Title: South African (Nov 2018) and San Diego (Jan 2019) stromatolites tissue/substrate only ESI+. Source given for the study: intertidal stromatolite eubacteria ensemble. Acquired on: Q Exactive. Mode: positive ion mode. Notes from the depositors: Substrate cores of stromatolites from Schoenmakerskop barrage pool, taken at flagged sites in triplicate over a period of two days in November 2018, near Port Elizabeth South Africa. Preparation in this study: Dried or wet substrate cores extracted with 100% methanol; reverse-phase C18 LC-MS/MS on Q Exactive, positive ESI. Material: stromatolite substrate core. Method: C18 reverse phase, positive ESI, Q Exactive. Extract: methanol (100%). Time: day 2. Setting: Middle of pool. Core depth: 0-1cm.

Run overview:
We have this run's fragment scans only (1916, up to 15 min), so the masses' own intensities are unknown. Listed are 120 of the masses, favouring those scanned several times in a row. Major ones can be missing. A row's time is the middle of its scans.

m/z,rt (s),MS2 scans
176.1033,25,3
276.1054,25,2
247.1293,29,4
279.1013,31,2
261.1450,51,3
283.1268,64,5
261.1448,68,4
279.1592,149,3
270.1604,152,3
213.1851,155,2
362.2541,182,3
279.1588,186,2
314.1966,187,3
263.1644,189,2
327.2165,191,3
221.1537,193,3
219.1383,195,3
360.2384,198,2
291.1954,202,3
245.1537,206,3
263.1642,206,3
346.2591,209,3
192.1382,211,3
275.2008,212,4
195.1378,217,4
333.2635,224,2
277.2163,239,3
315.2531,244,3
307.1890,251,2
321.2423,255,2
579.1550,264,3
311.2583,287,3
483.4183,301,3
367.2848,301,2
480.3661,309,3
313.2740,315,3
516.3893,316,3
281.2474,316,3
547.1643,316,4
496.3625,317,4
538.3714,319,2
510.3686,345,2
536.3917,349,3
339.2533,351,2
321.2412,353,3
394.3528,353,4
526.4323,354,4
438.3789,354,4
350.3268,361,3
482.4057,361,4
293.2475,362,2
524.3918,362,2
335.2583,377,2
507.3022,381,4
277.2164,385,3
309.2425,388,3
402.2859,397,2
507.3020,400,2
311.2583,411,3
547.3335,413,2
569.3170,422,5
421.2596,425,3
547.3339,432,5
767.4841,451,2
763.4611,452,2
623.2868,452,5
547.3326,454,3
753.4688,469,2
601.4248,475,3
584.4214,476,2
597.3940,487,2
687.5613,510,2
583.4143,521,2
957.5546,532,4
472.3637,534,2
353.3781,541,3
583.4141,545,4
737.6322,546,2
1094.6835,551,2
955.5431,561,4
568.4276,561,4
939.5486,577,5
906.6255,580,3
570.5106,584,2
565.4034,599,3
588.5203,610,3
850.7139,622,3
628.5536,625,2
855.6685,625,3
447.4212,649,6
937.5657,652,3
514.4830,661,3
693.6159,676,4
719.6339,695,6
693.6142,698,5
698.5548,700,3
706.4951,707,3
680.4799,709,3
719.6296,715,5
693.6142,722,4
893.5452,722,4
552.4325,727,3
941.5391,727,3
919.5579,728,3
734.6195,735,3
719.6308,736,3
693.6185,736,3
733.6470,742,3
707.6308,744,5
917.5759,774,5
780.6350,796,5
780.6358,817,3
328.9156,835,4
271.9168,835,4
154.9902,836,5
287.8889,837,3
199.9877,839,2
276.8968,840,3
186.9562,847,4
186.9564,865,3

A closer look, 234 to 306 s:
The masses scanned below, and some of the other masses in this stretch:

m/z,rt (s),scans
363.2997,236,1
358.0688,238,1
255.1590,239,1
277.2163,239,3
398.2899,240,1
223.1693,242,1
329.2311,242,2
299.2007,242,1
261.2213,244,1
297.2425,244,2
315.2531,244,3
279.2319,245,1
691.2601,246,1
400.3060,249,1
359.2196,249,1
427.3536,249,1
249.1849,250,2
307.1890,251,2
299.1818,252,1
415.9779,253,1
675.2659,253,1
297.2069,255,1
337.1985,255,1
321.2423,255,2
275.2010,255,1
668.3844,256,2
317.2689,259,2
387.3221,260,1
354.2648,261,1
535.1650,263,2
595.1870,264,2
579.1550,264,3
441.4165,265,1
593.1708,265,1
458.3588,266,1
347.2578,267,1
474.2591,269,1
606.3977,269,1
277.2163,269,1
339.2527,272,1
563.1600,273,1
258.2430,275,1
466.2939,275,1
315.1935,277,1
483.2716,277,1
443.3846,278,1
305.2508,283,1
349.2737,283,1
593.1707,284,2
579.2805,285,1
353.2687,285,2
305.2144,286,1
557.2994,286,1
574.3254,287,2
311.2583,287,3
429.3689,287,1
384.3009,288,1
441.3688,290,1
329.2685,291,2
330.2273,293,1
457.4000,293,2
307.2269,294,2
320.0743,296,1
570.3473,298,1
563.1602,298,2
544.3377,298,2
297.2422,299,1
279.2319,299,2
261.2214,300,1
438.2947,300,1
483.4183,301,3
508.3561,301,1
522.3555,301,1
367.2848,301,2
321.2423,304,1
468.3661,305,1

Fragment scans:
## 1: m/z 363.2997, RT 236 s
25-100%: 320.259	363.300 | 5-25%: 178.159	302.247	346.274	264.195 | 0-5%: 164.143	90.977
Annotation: Tentative composition C22H39N2O2+. Confidence 0.81.
Peak formulas, by exact mass:
  363.300: C22H39N2O2+ (precursor)
  346.274: C22H36NO2+ (loss of NH3)
  320.259: C20H34NO2+ (loss of C2H5N)
  302.247: C20H32NO+ (loss of C2H7NO)
  264.195: C16H26NO2+ (loss of C6H13N)
  178.159: C12H20N+
  164.143: C11H18N+

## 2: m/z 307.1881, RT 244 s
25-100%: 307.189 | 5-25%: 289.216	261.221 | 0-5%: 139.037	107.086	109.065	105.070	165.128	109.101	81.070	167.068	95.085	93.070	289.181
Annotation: Likely formula C16H28O4 ([M+Na]+, ion C16H28NaO4+). This ion alone may not settle the call. Confidence 0.84.
Peak formulas, by exact mass:
  307.189: C16H28NaO4+ (precursor)
  167.068: C7H12NaO3+
  165.128: C11H17O+
  139.037: C5H8NaO3+
  109.101: C8H13+
  109.065: C7H9O+
  107.086: C8H11+
  105.070: C8H9+
  95.085: C7H11+
  93.070: C7H9+
  81.070: C6H9+

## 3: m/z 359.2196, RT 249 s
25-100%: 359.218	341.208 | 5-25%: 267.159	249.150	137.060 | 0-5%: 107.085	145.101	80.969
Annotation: Composition C20H32NaO4+; not identified further. Confidence 0.96.
Peak formulas, by exact mass:
  359.218: C20H32NaO4+ (precursor)
  341.208: C20H30NaO3+ (loss of H2O)
  267.159: C15H23O4+ (loss of C5H9Na)
  249.150: C15H21O3+
  145.101: C11H13+
  137.060: C8H9O2+
  107.085: C8H11+

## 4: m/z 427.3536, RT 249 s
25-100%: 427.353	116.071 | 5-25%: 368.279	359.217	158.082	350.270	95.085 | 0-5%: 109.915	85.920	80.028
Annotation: Composition C24H47N2O4+; not identified further. Confidence 0.99.
Peak formulas, by exact mass:
  427.353: C24H47N2O4+ (precursor)
  368.279: C21H38NO4+ (loss of C3H9N)
  350.270: C21H36NO3+
  158.082: C7H12NO3+
  116.071: C5H10NO2+
  95.085: C7H11+

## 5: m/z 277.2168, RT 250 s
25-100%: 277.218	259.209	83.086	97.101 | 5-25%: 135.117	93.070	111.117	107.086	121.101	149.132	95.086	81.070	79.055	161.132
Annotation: Composition C18H29O2+; not identified further. Confidence 1.00.
Peak formulas, by exact mass:
  277.218: C18H29O2+ (precursor)
  161.132: C12H17+
  149.132: C11H17+
  135.117: C10H15+
  111.117: C8H15+
  107.086: C8H11+
  97.101: C7H13+
  95.086: C7H11+
  93.070: C7H9+
  83.086: C6H11+
  81.070: C6H9+
  79.055: C6H7+

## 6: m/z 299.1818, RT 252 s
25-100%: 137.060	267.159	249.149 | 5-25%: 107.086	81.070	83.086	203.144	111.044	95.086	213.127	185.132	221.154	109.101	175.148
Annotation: By mass alone: 109.101 C8H13+, 107.086 C8H11+, 95.086 C7H11+, 83.086 C6H11+, 81.070 C6H9+.

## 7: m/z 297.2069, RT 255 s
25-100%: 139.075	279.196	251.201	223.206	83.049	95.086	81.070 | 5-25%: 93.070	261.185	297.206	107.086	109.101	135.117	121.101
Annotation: Composition C17H29O4+; not identified further. Confidence 0.97.
Peak formulas, by exact mass:
  297.206: C17H29O4+ (precursor)
  279.196: C17H27O3+ (loss of H2O)
  261.185: C17H25O2+ (loss of 2 H2O)
  251.201: C16H27O2+ (loss of CH2O2)
  223.206: C15H27O+ (loss of C2H2O3)
  139.075: C8H11O2+
  135.117: C10H15+
  109.101: C8H13+
  107.086: C8H11+
  95.086: C7H11+
  93.070: C7H9+
  83.049: C5H7O+
  81.070: C6H9+

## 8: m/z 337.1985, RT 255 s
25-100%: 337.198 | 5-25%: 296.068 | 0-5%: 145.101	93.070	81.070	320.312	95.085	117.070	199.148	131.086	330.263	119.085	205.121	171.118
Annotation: By mass alone: 145.101 C11H13+, 131.086 C10H11+, 119.085 C9H11+, 117.070 C9H9+, 95.085 C7H11+, 93.070 C7H9+, 81.070 C6H9+.

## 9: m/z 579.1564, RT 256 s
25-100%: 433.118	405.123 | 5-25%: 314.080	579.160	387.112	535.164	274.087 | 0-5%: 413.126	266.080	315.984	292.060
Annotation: Tentative composition C36H23N2O6+. Confidence 0.73.
Peak formulas, by exact mass:
  579.160: C36H23N2O6+ (precursor)
  535.164: C35H23N2O4+ (loss of CO2)
  433.118: C27H17N2O4+
  405.123: C26H17N2O3+
  387.112: C26H15N2O2+
  314.080: C20H12NO3+
  274.087: C18H12NO2+

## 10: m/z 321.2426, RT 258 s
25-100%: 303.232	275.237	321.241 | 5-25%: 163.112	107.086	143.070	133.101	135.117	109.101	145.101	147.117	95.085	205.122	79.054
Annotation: Tentatively 12,15-Epoxy-13,14-dimethyloctadeca-12,14,16-trienoic acid, CC=Cc1oc(CCCCCCCCCCC(=O)O)c(C)c1C or a related isomer (C20H32O3, [M+H]+). Confidence 0.56.
Peak formulas, by exact mass:
  321.241: C20H33O3+ (precursor)
  303.232: C20H31O2+ (loss of H2O)
  275.237: C19H31O+ (loss of CH2O2)
  205.122: C13H17O2+
  163.112: C11H15O+
  147.117: C11H15+
  145.101: C11H13+
  143.070: C7H11O3+
  135.117: C10H15+
  133.101: C10H13+
  109.101: C8H13+
  107.086: C8H11+
  95.085: C7H11+
  79.054: C6H7+

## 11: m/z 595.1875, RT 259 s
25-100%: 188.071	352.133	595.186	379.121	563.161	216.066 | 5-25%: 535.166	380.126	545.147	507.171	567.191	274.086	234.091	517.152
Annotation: Likely formula C37H26N2O6 ([M+H]+, ion C37H27N2O6+). Confidence 0.80.
Peak formulas, by exact mass:
  595.186: C37H27N2O6+ (precursor)
  567.191: C36H27N2O5+ (loss of CO)
  563.161: C36H23N2O5+ (loss of CH4O)
  535.166: C35H23N2O4+ (loss of C2H4O2)
  507.171: C34H23N2O3+ (loss of C3H4O3)
  379.121: C25H17NO3+•
  352.133: C24H18NO2+
  274.086: C18H12NO2+
  234.091: C16H12NO+
  216.066: C12H10NO3+
  188.071: C11H10NO2+

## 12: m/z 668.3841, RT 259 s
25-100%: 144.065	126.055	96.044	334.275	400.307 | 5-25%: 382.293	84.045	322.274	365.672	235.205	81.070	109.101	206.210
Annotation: Tentative composition C31H58NO14+. Confidence 0.51.
Peak formulas, by exact mass:
  400.307: C22H42NO5+
  334.275: C21H36NO2+
  322.274: C20H36NO2+
  235.205: C16H27O+
  144.065: C6H10NO3+
  126.055: C6H8NO2+
  109.101: C8H13+
  96.044: C5H6NO+
  84.045: C4H6NO+
  81.070: C6H9+

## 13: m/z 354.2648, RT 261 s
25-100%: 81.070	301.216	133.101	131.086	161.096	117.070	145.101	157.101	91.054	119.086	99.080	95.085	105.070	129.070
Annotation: Tentative composition C20H36NO4+. Confidence 0.83.
Peak formulas, by exact mass:
  301.216: C20H29O2+ (loss of 2 H2O + NH3)
  161.096: C11H13O+
  157.101: C12H13+
  145.101: C11H13+
  133.101: C10H13+
  131.086: C10H11+
  129.070: C10H9+
  119.086: C9H11+
  117.070: C9H9+
  105.070: C8H9+
  99.080: C6H11O+
  95.085: C7H11+
  91.054: C7H7+
  81.070: C6H9+

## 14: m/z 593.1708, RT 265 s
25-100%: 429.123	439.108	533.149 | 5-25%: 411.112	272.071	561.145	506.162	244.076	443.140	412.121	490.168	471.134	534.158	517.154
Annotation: Neutral losses: CH4O to 561.145, C2H4O2 to 533.149.

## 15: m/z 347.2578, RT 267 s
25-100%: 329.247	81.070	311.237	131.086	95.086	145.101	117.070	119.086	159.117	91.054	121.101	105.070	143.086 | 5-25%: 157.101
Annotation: Composition C22H35O3+; not identified further. Confidence 1.00.
Peak formulas, by exact mass:
  329.247: C22H33O2+ (loss of H2O)
  311.237: C22H31O+ (loss of 2 H2O)
  159.117: C12H15+
  157.101: C12H13+
  145.101: C11H13+
  143.086: C11H11+
  131.086: C10H11+
  119.086: C9H11+
  117.070: C9H9+
  105.070: C8H9+
  95.086: C7H11+
  91.054: C7H7+
  81.070: C6H9+

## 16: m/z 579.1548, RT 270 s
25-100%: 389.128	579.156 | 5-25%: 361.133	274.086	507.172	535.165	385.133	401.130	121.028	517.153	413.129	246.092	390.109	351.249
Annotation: Tentative composition C36H23N2O6+. Confidence 0.83.
Peak formulas, by exact mass:
  579.156: C36H23N2O6+ (precursor)
  535.165: C35H23N2O4+ (loss of CO2)
  507.172: C34H23N2O3+ (loss of C2O3)
  413.129: C28H17N2O2+
  401.130: C27H17N2O2+
  389.128: C26H17N2O2+
  385.133: C27H17N2O+
  361.133: C25H17N2O+
  274.086: C18H12NO2+
  246.092: C17H12NO+
  121.028: C7H5O2+

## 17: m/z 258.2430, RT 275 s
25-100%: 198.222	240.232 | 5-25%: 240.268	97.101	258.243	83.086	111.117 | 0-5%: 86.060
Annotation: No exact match. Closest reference: N-(10-hydroxy-10-methylundecyl)acetamide, CC(=O)NCCCCCCCCCC(C)(C)O ([M+H]+ 244.2271), shifted by +14.0157 (+CH2). Formula C15H31NO2, [M+H]+. Suggests one more CH2 (methylated form or homolog). The link is tentative.
Peak formulas, by exact mass:
  258.243: C15H32NO2+ (precursor)
  240.232: C15H30NO+ (loss of H2O)
  198.222: C13H28N+ (loss of C2H4O2)
  111.117: C8H15+
  97.101: C7H13+
  86.060: C4H8NO+
  83.086: C6H11+

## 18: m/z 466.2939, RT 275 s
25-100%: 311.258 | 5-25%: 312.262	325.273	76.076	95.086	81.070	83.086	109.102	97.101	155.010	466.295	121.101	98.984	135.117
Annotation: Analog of LPE 16:1; mass difference +14.0157, +CH2. Ion C22H45NO7P+, neutral C22H44NO7P. The link is tentative.
Peak formulas, by exact mass:
  466.295: C22H45NO7P+ (precursor)
  325.273: C20H37O3+
  311.258: C19H35O3+
  155.010: C3H8O5P+
  135.117: C10H15+
  109.102: C8H13+
  98.984: H4O4P+
  97.101: C7H13+
  95.086: C7H11+
  83.086: C6H11+
  81.070: C6H9+

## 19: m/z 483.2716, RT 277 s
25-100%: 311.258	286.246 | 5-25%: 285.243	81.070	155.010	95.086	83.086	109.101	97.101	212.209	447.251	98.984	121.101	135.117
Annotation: A weak lead: LPG 16:1, C22H43O9P, [M+H]+. Confidence 0.51.
Peak formulas, by exact mass:
  447.251: C22H40O7P+ (loss of 2 H2O)
  311.258: C19H35O3+
  285.243: C17H33O3+
  155.010: C3H8O5P+
  135.117: C10H15+
  109.101: C8H13+
  98.984: H4O4P+
  97.101: C7H13+
  95.086: C7H11+
  83.086: C6H11+
  81.070: C6H9+

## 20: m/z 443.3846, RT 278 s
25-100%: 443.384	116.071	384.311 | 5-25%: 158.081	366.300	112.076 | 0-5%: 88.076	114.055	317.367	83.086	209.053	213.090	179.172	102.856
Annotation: Level 4: C25H50N2O4 | [M+H]+.
Peak formulas, by exact mass:
  443.384: C25H51N2O4+ (precursor)
  384.311: C22H42NO4+ (loss of C3H9N)
  366.300: C22H40NO3+
  158.081: C7H12NO3+
  116.071: C5H10NO2+
  114.055: C5H8NO2+
  112.076: C6H10NO+
  88.076: C4H10NO+
  83.086: C6H11+

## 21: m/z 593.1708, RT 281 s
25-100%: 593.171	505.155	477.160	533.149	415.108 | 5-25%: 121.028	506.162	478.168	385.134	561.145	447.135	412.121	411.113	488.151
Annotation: Precursor ion composition C24H33O17+; no structure assigned.
Peak formulas, by exact mass:
  593.171: C24H33O17+ (precursor)
  561.145: C23H29O16+ (loss of CH4O)
  533.149: C22H29O15+ (loss of C2H4O2)
  506.162: C21H30O14+•
  505.155: C21H29O14+ (loss of C3H4O3)
  488.151: C21H28O13+•
  478.168: C20H30O13+•
  477.160: C20H29O13+
  447.135: C15H27O15+
  415.108: C14H23O14+
  412.121: C15H24O13+•
  411.113: C15H23O13+
  385.134: C14H25O12+
  121.028: C7H5O2+

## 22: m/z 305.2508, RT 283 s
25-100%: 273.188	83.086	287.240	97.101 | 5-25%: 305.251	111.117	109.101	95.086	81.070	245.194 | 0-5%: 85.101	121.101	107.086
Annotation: Neutral losses: H2O to 287.240. By mass alone: 97.101 C7H13+, 95.086 C7H11+, 83.086 C6H11+, 81.070 C6H9+.

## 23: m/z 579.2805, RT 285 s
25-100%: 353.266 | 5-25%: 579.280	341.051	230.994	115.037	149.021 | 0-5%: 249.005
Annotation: Probably SQMG 16:0, C25H48O11S, as [M+Na]+. Confidence 0.73.
Peak formulas, by exact mass:
  579.280: C25H48NaO11S+ (precursor)
  353.266: C19H38NaO4+
  341.051: C9H18NaO10S+
  249.005: C6H10NaO7S+
  230.994: C6H8NaO6S+
  115.037: C3H8NaO3+

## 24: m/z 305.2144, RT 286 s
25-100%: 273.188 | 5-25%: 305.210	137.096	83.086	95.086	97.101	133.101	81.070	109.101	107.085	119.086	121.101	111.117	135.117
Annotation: Neutral losses: CH4O to 273.188. Candidate ion formulas, none certain: C16H33O3S+, score 0.88. If right, neutral C16H32O3S, [M+H]+. Under C16H33O3S+: assigned ions: 273.188 C15H29O2S+, 137.096 C9H13O+, 135.117 C10H15+, 133.101 C10H13+, 119.086 C9H11+, 111.117 C8H15+, 109.101 C8H13+, 107.085 C8H11+, 97.101 C7H13+, 95.086 C7H11+, 83.086 C6H11+, 81.070 C6H9+.

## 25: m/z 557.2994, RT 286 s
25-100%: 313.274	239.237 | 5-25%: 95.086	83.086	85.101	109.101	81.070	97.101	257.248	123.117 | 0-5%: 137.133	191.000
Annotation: Appears at about the same time as scan 23, and together they fit one molecule, C25H48O11S, as [M+Na]+ there and [M+H]+ here. So this ion is probably C25H49O11S+.
Peak formulas, by exact mass:
  313.274: C19H37O3+
  257.248: C16H33O2+
  239.237: C16H31O+
  123.117: C9H15+
  109.101: C8H13+
  97.101: C7H13+
  95.086: C7H11+
  85.101: C6H13+
  83.086: C6H11+
  81.070: C6H9+

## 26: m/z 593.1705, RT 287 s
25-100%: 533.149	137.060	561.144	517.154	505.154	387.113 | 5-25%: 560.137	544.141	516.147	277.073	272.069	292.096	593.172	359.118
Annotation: Tentative composition C37H25N2O6+. Confidence 0.56.
Peak formulas, by exact mass:
  593.172: C37H25N2O6+ (precursor)
  561.144: C36H21N2O5+ (loss of CH4O)
  560.137: C36H20N2O5+•
  544.141: C36H20N2O4+•
  533.149: C35H21N2O4+ (loss of C2H4O2)
  517.154: C35H21N2O3+ (loss of C2H4O3)
  516.147: C35H20N2O3+•
  505.154: C34H21N2O3+ (loss of C3H4O3)
  387.113: C26H15N2O2+
  359.118: C25H15N2O+
  292.096: C18H14NO3+
  277.073: C17H11NO3+•
  272.069: C15H12O5+•
  137.060: C8H9O2+

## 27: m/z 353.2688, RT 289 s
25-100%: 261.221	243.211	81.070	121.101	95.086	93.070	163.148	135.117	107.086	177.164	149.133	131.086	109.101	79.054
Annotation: Lipid MG 18:3 (C21H36O4, [M+H]+); chains and positions are not fixed. Confidence 0.91.
Peak formulas, by exact mass:
  261.221: C18H29O+ (loss of C3H8O3)
  243.211: C18H27+
  177.164: C13H21+
  163.148: C12H19+
  149.133: C11H17+
  135.117: C10H15+
  131.086: C10H11+
  109.101: C8H13+
  107.086: C8H11+
  95.086: C7H11+
  93.070: C7H9+
  81.070: C6H9+
  79.054: C6H7+

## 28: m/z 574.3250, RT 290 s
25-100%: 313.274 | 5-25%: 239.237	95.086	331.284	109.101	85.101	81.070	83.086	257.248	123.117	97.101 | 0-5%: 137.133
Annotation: Appears at about the same time as scan 23, and the two masses fit one molecule, C25H48O11S, as [M+Na]+ there and [M+NH4]+ here. A weak lead: SQMG 16:0, C25H48O11S, [M+NH4]+. Confidence 0.59.
Peak formulas, by exact mass:
  331.284: C19H39O4+
  313.274: C19H37O3+
  257.248: C16H33O2+
  239.237: C16H31O+
  123.117: C9H15+
  109.101: C8H13+
  97.101: C7H13+
  95.086: C7H11+
  85.101: C6H13+
  83.086: C6H11+
  81.070: C6H9+

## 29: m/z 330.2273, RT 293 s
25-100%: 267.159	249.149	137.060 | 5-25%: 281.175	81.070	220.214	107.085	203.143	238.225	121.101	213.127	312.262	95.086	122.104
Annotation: Likely formula C17H28O5 ([M+NH4]+, ion C17H32NO5+). Confidence 0.94.
Peak formulas, by exact mass:
  281.175: C16H25O4+
  267.159: C15H23O4+
  249.149: C15H21O3+
  213.127: C15H17O+
  203.143: C14H19O+
  137.060: C8H9O2+
  107.085: C8H11+
  95.086: C7H11+
  81.070: C6H9+
Candidates for C17H28O5 [M+NH4]+, with the chance of each:
  methyl 9-(2-methoxy-3,4-dimethyl-5-oxofuran-2-yl)nonanoate, COC(=O)CCCCCCCCC1(OC)OC(=O)C(C)=C1C (25%)
  dimethyl 2-(2-oxocyclododecyl)propanedioate, COC(=O)C(C(=O)OC)C1CCCCCCCCCCC1=O (8%)
  other (67%)

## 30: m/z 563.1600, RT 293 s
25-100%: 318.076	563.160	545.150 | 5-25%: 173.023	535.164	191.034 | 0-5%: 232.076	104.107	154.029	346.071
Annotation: Tentative composition C36H23N2O5+. Confidence 0.57.
Peak formulas, by exact mass:
  563.160: C36H23N2O5+ (precursor)
  545.150: C36H21N2O4+ (loss of H2O)
  535.164: C35H23N2O4+ (loss of CO)
  318.076: C19H12NO4+
  232.076: C16H10NO+
  191.034: C10H7O4+

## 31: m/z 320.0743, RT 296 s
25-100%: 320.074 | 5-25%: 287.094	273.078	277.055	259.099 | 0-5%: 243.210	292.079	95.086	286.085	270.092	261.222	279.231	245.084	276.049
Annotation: Tentative composition C19H14NO2S+. Confidence 0.73.
Peak formulas, by exact mass:
  320.074: C19H14NO2S+ (precursor)
  292.079: C18H14NOS+ (loss of CO)
  287.094: C19H13NO2+•
  286.085: C19H12NO2+ (loss of H2S)
  277.055: C17H11NOS+•
  276.049: C17H10NOS+ (loss of C2H4O)
  273.078: C18H11NO2+•
  270.092: C19H12NO+ (loss of H2OS)
  259.099: C18H13NO+•
  245.084: C17H11NO+•

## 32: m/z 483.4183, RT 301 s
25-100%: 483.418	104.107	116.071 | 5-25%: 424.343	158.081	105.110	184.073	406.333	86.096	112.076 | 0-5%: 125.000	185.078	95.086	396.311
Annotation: Tentative composition C28H55N2O4+. This scan alone may not settle the call. Confidence 0.64.
Peak formulas, by exact mass:
  483.418: C28H55N2O4+ (precursor)
  424.343: C25H46NO4+ (loss of C3H9N)
  406.333: C25H44NO3+
  396.311: C23H42NO4+ (loss of C5H13N)
  158.081: C7H12NO3+
  116.071: C5H10NO2+
  112.076: C6H10NO+
  104.107: C5H14NO+
  95.086: C7H11+
  86.096: C5H12N+

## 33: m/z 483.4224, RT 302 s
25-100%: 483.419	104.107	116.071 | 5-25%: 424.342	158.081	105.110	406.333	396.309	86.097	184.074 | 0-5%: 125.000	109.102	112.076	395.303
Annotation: By mass alone: 158.081 C7H12NO3+, 116.071 C5H10NO2+, 112.076 C6H10NO+, 109.102 C8H13+, 104.107 C5H14NO+, 86.097 C5H12N+. Often a marker: 104.107 (choline); isomers are possible.

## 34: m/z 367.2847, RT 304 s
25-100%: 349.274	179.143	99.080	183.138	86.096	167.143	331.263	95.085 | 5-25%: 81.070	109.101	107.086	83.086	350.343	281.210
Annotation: Neutral losses: H2O to 349.274, 2 H2O to 331.263. By mass alone: 167.143 C11H19O+, 109.101 C8H13+, 107.086 C8H11+, 99.080 C6H11O+, 95.085 C7H11+, 86.096 C5H12N+, 83.086 C6H11+, 81.070 C6H9+. Often a marker: 86.096 (leucine or isoleucine immonium); isomers are possible.

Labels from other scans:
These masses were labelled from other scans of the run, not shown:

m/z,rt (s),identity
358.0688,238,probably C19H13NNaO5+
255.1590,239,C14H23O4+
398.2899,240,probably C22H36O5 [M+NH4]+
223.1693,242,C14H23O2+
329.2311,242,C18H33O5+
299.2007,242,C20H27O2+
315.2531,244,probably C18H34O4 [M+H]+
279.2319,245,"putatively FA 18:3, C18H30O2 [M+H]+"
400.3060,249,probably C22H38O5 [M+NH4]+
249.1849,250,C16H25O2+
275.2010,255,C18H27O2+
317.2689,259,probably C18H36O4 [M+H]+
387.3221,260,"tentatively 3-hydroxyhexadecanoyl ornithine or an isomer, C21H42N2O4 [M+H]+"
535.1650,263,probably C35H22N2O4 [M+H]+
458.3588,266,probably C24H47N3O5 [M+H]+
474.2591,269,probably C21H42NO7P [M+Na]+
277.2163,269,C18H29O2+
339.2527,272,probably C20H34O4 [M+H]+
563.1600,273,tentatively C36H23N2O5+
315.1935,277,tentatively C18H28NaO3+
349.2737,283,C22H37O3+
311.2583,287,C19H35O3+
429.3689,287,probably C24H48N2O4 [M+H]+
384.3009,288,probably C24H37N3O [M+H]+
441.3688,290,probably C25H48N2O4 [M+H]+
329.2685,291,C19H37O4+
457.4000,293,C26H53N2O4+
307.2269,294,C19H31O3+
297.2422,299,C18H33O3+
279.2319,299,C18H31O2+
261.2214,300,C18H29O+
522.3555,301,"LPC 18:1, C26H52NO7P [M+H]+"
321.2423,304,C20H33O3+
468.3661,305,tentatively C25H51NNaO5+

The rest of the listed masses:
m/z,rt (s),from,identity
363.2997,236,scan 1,tentatively C22H39N2O2+
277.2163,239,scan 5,C18H29O2+
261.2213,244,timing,probably [M+H-H2O]+ of the molecule that gives 279.2319 (putatively FA 18:3)
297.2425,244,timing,probably [M+H-H2O]+ of the molecule that gives 315.2531 (C18H34O4)
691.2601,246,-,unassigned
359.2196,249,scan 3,C20H32NaO4+
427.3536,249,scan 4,C24H47N2O4+
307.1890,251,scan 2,probably C16H28O4 [M+Na]+
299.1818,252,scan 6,unassigned
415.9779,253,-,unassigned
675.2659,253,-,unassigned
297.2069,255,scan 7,C17H29O4+
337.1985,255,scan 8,unassigned
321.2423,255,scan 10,"tentatively 12,15-Epoxy-13,14-dimethyloctadeca-12,14,16-trienoic acid or an isomer, C20H32O3 [M+H]+"
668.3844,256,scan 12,tentatively C31H58NO14+
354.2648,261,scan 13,tentatively C20H36NO4+
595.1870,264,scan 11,probably C37H26N2O6 [M+H]+
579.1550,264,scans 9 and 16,tentatively C36H23N2O6+
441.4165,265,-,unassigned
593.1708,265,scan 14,unassigned
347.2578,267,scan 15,C22H35O3+
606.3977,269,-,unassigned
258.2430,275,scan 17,probably C15H31NO2 [M+H]+
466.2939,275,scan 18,C22H45NO7P+
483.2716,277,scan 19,"tentatively LPG 16:1, C22H43O9P [M+H]+"
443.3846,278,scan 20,probably C25H50N2O4 [M+H]+
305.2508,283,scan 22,unassigned
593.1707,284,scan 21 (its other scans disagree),C24H33O17+
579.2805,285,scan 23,"likely SQMG 16:0, C25H48O11S [M+Na]+"
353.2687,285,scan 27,"MG 18:3, C21H36O4 [M+H]+"
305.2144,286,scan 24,unassigned
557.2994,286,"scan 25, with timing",probably [M+H]+ of the molecule that gives 579.2805 (likely SQMG 16:0)
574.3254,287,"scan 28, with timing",probably [M+NH4]+ of the molecule that gives 579.2805 (likely SQMG 16:0)
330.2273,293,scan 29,probably C17H28O5 [M+NH4]+
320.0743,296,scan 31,tentatively C19H14NO2S+
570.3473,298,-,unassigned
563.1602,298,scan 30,tentatively C36H23N2O5+
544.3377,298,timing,probably [M+Na]+ of the molecule that gives 522.3555 (LPC 18:1)
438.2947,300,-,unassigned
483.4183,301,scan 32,tentatively C28H55N2O4+
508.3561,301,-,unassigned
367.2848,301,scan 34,unassigned

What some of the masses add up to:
- At 244 s, 2 masses probably come from one molecule, C18H34O4: 315.2531 [M+H]+ and 297.2425 [M+H-H2O]+.
- At 245 s, 2 masses probably come from one molecule, putatively FA 18:3 (C18H30O2): 279.2319 [M+H]+ and 261.2213 [M+H-H2O]+.
- At 285 s, 3 masses probably come from one molecule, likely SQMG 16:0 (C25H48O11S): 579.2805 [M+Na]+, 557.2994 [M+H]+ and 574.3254 [M+NH4]+.
- At 301 s, 2 masses probably come from one molecule, LPC 18:1 (C26H52NO7P): 522.3555 [M+H]+ and 544.3377 [M+Na]+.